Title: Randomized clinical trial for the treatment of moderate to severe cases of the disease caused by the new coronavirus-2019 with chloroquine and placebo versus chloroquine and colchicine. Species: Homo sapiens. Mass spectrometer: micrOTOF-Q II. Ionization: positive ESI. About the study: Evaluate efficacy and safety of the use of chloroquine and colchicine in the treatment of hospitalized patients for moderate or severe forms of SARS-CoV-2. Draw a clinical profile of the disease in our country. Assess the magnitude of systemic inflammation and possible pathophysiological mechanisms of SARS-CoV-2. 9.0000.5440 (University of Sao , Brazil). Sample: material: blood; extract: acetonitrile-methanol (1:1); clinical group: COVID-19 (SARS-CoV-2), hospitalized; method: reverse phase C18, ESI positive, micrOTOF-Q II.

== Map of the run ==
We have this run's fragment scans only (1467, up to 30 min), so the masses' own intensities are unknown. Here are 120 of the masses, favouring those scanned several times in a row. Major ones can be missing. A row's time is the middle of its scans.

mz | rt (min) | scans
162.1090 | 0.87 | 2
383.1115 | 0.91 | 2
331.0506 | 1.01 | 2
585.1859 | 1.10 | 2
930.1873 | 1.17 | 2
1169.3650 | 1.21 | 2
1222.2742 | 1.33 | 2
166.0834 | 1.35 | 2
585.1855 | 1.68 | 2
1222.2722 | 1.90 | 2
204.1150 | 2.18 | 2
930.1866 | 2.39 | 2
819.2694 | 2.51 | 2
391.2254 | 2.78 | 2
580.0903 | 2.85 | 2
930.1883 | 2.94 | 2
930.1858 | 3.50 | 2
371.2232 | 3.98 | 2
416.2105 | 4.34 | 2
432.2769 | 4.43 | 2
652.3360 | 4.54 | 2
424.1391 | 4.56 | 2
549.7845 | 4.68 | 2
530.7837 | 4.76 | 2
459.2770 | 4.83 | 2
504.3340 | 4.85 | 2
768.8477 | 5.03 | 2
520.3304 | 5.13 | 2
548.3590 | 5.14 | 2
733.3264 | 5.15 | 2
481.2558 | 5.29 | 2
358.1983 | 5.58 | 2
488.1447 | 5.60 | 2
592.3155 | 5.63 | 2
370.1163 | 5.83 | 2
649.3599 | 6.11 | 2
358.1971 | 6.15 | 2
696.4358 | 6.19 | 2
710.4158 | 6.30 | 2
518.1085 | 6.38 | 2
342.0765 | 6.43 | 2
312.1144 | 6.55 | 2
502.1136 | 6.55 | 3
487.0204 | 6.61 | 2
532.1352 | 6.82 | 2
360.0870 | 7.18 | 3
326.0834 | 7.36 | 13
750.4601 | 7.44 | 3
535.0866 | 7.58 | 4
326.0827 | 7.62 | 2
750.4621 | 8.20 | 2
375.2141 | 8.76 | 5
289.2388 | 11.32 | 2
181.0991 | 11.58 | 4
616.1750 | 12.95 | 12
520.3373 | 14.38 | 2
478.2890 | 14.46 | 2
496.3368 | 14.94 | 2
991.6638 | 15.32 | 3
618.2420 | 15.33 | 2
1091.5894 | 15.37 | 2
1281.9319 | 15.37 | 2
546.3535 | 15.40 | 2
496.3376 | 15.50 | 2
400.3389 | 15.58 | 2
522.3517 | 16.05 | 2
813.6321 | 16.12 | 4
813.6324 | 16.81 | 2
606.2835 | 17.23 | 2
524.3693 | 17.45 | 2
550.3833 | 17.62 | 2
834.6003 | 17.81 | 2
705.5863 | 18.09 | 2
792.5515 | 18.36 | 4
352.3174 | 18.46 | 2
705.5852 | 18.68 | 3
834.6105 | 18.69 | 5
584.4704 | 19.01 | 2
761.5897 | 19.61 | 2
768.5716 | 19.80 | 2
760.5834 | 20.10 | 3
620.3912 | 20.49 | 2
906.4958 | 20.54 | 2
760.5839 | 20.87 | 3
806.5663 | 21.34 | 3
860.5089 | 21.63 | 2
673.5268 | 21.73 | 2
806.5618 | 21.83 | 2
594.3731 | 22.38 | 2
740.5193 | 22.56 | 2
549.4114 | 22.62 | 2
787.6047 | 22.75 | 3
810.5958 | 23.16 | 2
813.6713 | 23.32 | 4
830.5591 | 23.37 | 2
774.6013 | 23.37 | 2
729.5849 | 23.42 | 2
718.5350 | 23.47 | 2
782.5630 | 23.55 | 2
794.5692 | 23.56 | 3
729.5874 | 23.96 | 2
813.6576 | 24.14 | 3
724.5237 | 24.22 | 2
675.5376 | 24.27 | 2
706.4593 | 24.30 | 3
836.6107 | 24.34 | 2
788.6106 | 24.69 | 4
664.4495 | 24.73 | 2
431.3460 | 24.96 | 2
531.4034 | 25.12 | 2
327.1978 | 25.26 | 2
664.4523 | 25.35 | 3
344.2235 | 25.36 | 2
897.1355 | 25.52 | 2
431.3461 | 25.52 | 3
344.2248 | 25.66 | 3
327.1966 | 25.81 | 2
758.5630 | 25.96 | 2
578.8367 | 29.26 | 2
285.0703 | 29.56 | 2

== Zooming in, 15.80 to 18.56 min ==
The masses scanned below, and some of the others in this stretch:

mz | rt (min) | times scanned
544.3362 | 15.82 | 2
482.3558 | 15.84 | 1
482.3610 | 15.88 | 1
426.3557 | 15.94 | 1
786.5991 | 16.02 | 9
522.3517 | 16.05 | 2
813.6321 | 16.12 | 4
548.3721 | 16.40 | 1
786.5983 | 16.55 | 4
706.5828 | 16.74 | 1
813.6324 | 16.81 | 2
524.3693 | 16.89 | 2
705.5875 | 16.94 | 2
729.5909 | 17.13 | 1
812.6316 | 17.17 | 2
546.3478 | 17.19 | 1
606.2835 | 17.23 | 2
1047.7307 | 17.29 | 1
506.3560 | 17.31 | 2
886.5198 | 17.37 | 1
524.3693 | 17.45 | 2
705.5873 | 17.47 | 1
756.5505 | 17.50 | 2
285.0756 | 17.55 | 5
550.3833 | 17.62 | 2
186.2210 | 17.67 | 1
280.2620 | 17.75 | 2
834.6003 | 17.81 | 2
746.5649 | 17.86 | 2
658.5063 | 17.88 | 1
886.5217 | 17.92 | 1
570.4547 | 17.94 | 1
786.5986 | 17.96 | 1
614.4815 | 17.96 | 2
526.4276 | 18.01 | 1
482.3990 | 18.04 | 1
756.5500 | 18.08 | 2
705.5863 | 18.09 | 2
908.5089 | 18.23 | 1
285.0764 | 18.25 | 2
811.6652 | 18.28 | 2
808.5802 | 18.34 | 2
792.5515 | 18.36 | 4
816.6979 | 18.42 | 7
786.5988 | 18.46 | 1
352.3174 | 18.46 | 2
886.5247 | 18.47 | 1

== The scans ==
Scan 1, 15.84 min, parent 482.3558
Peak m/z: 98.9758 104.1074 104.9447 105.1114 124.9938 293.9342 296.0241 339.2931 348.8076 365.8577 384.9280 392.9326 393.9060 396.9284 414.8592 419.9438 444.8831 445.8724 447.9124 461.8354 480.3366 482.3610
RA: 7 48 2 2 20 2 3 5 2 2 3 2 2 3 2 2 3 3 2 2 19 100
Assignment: Ion formula C24H53NO6P+; adduct and structure open. This scan alone may not settle the call.

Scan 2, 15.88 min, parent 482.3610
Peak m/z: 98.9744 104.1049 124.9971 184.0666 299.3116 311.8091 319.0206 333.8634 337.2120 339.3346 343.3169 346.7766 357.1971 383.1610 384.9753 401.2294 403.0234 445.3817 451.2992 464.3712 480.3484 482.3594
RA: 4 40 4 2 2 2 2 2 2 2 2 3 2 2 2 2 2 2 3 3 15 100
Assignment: Best ion formula, uncertain: C24H53NO6P+. This scan alone may not settle the call.

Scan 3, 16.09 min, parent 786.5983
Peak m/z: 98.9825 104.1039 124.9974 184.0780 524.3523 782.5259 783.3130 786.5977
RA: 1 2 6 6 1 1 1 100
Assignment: Ion formula C44H85NO8P+; adduct and structure open.

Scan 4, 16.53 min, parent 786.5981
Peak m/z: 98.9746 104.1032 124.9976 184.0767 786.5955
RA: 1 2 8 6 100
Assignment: Ion formula C44H85NO8P+; adduct and structure open.

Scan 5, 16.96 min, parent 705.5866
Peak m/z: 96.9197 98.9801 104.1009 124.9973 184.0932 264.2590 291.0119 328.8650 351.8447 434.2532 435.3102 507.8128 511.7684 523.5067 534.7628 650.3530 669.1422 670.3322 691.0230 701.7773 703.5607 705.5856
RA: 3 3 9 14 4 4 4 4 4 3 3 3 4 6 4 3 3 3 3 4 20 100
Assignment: Best ion formula, uncertain: C39H82N2O6P+.

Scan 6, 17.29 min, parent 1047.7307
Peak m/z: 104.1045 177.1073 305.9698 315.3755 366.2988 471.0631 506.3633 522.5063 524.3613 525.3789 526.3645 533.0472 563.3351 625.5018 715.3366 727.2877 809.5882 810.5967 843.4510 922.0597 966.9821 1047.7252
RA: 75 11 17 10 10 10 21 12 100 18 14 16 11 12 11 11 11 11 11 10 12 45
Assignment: Ion formula C52H109N2O14P2+; adduct and structure open. This scan alone may not settle the call. Much of the strong signal is not assigned to this ion.

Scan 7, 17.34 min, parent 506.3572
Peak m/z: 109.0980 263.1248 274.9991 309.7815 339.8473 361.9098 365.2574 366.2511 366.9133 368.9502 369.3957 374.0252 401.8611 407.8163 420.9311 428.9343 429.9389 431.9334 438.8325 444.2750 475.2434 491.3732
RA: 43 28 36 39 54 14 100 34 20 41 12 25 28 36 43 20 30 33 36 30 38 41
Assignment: Best ion formula, uncertain: C26H53NO6P+. Another ion of the same compound would help confirm this. Much of the strong signal is not assigned to this ion.

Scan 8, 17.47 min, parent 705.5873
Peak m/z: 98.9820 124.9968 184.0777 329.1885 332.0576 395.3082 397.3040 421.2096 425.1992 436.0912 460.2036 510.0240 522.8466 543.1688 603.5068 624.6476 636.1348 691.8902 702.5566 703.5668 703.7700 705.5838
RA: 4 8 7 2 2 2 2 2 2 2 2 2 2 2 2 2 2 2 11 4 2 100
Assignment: Best ion formula, uncertain: C39H82N2O6P+.

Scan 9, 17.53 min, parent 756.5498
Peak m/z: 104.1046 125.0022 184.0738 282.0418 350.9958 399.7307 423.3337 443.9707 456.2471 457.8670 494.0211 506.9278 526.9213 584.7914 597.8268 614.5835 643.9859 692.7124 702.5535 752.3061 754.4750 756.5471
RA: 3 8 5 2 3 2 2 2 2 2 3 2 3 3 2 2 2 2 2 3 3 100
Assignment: Lipid: PC 34:3 (C42H78NO8P, [M+H]+).
Peak formulas, by exact mass:
- 756.5471 precursor
- 614.5835 C41H76NO2+
- 456.2471 C23H39NO6P+

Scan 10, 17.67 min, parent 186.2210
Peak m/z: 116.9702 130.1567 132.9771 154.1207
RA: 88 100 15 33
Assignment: Best ion formula, uncertain: C12H28N+. Much of the strong signal is not assigned to this ion.

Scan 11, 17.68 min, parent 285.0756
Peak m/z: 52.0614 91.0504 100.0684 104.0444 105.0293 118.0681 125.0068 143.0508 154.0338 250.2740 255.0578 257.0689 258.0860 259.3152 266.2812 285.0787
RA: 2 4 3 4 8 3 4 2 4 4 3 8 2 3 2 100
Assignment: No formula scored well. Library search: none.

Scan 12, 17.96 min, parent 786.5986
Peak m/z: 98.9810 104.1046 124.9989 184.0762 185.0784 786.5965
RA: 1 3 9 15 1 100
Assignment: Ion formula C44H85NO8P+; adduct and structure open.
Peak formulas, by exact mass:
- 786.5965 precursor
- 184.0762 C12H10NO+
- 124.9989 C2H6O4P+

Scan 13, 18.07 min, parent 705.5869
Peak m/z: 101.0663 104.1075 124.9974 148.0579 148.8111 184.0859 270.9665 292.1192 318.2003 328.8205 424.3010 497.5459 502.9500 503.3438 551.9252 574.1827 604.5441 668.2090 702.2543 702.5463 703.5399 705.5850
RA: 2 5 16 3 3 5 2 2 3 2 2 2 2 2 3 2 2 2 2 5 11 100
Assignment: Best ion formula, uncertain: C39H82N2O6P+.

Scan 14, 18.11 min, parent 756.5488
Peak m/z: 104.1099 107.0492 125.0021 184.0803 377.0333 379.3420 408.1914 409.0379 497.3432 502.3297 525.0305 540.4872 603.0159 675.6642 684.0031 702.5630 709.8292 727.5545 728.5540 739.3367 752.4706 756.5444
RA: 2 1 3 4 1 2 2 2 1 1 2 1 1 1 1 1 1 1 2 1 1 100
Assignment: Best ion formula, uncertain: C42H79NO8P+.

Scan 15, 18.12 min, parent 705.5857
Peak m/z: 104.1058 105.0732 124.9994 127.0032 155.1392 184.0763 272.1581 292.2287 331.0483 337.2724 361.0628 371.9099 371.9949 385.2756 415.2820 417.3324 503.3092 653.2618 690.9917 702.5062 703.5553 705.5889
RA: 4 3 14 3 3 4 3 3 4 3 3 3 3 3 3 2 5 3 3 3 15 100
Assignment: Best ion formula, uncertain: C39H82N2O6P+.

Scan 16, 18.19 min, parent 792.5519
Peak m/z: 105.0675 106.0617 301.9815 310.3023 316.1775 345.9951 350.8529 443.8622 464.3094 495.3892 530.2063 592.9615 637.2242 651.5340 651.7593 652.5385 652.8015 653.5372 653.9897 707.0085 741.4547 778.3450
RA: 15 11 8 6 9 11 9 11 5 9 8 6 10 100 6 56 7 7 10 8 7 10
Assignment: Lipid: PE 40:6 (C45H78NO8P, [M+H]+).
Peak formulas, by exact mass:
- 652.5385 C39H75NO4P+
- 651.5340 C43H71O4+
- 464.3094 C23H47NO6P+

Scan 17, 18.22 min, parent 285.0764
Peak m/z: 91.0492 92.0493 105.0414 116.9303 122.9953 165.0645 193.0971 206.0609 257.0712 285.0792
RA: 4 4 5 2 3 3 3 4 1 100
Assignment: Fragments with one fitting formula: 92.0493 C6H6N+. No formula scored well. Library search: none.

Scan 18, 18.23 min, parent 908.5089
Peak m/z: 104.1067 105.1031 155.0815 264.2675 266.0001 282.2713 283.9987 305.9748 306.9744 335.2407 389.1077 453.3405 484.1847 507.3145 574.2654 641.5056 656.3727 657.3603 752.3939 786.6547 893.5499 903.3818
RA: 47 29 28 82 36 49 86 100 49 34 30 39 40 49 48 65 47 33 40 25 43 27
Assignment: Fragments with one fitting formula: 105.1031 C4H13N2O+, 104.1067 C5H14NO+. Commonly read as 104.1067 (choline), though other structures fit. No formula scored well. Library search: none.

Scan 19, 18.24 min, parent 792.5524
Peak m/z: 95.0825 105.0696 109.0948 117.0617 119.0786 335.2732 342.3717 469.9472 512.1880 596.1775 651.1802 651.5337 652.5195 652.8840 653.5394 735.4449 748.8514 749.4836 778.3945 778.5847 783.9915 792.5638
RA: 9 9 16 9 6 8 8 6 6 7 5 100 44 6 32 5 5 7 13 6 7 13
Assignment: Lipid: PE 40:6 (C45H78NO8P, [M+H]+).
Peak formulas, by exact mass:
- 651.5337 C43H71O4+
- 342.3717 C22H48NO+
- 105.0696 C8H9+

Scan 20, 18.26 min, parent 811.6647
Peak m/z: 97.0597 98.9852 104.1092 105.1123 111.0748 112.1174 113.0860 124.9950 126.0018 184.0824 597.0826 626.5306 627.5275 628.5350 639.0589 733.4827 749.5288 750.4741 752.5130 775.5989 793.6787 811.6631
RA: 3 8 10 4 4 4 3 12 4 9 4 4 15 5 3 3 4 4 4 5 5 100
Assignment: Best ion formula, uncertain: C47H92N2O6P+.

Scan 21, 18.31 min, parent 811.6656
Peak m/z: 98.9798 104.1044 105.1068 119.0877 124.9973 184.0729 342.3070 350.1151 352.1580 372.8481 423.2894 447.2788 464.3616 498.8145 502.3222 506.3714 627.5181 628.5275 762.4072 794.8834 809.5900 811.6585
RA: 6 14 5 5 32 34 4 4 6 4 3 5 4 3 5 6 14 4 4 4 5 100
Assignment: [M+H]+ of SM 42:3;O2, C47H91N2O6P (rule-based lipid annotation).
Peak formulas, by exact mass:
- 811.6585 precursor
- 627.5181 C36H72N2O4P+
- 184.0729 C5H15NO4P+
- 124.9973 C4HN2O3+

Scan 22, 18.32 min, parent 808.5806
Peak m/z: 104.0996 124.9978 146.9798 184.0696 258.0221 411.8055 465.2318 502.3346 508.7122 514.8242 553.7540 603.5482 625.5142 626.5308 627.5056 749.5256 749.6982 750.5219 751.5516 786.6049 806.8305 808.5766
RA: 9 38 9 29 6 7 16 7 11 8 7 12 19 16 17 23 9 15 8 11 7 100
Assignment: Probably PC 38:5, C46H82NO8P, as [M+H]+.

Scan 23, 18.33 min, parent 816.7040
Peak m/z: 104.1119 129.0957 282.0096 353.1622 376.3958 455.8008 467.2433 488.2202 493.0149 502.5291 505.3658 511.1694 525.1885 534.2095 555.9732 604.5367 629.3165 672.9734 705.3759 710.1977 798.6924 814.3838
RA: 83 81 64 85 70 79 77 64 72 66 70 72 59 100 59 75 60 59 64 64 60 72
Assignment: Best ion formula, uncertain: C51H94NO6+. Much of the strong signal is not assigned to this ion.

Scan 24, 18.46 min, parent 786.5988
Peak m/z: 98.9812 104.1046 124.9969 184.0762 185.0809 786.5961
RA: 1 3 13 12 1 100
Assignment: Ion formula C44H85NO8P+; adduct and structure open.

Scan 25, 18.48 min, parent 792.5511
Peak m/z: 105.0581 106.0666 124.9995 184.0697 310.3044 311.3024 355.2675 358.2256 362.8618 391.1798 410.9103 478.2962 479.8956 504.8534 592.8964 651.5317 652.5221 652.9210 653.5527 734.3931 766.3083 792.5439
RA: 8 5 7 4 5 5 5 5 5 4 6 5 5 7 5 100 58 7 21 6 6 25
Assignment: Lipid: PE 40:6 (C45H78NO8P, [M+H]+).
Peak formulas, by exact mass:
- 792.5439 precursor
- 653.5527 C43H73O4+
- 651.5317 C43H71O4+
- 478.2962 C23H45NO7P+

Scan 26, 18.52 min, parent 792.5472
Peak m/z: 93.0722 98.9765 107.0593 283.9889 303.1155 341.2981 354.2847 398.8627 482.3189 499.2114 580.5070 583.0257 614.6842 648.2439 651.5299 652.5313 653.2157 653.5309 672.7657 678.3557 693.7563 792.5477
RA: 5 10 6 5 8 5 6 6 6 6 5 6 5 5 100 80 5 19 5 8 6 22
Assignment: Level 3: PE 40:6 | C45H78NO8P | [M+H]+. Only the total of carbons and double bonds is known.
Peak formulas, by exact mass:
- 792.5477 precursor
- 482.3189 C23H49NO7P+

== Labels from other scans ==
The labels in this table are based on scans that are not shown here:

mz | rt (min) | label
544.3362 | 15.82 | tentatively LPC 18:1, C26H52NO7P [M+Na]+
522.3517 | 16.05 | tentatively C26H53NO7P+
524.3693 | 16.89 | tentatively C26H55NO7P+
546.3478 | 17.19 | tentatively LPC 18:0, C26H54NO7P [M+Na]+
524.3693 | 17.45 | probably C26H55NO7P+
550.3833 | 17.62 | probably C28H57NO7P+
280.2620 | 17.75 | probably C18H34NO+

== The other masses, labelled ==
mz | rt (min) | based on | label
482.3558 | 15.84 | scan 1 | probably C24H53NO6P+
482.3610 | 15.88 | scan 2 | tentatively C24H53NO6P+
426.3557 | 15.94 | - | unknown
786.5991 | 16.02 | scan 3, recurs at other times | probably C44H85NO8P+ (perhaps background, or a peak's tail)
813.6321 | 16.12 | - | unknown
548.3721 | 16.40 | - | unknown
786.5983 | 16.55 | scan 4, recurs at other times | probably C44H85NO8P+ (perhaps background, or a peak's tail)
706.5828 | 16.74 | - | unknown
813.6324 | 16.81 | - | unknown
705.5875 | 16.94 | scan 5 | tentatively C39H82N2O6P+
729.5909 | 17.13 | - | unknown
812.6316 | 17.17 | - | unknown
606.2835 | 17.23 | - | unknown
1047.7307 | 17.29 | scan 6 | probably C52H109N2O14P2+ (the spectrum may be mixed)
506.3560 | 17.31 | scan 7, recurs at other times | tentatively C26H53NO6P+ (the spectrum may be mixed) (perhaps background, or a peak's tail)
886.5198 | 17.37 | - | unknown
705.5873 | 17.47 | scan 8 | tentatively C39H82N2O6P+
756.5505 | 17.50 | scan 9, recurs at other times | PC 34:3, C42H78NO8P [M+H]+ (perhaps background, or a peak's tail)
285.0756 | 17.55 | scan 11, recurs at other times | unknown (perhaps background, or a peak's tail)
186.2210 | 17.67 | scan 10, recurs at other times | tentatively C12H28N+ (the spectrum may be mixed) (perhaps background, or a peak's tail)
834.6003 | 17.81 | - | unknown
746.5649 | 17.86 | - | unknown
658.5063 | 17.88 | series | probably an ethoxylated polymer, one of a series with steps of C2H4O
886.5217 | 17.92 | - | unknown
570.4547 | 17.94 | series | probably an ethoxylated polymer, one of a series with steps of C2H4O
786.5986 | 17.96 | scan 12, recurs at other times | C44H85NO8P+ (perhaps background, or a peak's tail)
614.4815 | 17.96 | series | probably an ethoxylated polymer, one of a series with steps of C2H4O
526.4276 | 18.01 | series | probably an ethoxylated polymer, one of a series with steps of C2H4O
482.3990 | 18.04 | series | probably an ethoxylated polymer, one of a series with steps of C2H4O
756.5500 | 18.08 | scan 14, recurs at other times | tentatively C42H79NO8P+ (perhaps background, or a peak's tail)
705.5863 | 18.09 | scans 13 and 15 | tentatively C39H82N2O6P+
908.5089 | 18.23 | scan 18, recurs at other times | unknown (perhaps background, or a peak's tail)
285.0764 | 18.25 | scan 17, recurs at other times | unknown (perhaps background, or a peak's tail)
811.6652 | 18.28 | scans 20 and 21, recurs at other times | SM 42:3;O2, C47H91N2O6P [M+H]+ (perhaps background, or a peak's tail)
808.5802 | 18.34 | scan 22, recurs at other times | likely PC 38:5, C46H82NO8P [M+H]+ (perhaps background, or a peak's tail)
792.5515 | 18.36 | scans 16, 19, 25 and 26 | PE 40:6, C45H78NO8P [M+H]+
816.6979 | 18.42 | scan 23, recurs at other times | tentatively C51H94NO6+ (the spectrum may be mixed) (perhaps background, or a peak's tail)
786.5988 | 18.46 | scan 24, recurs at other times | probably C44H85NO8P+ (perhaps background, or a peak's tail)
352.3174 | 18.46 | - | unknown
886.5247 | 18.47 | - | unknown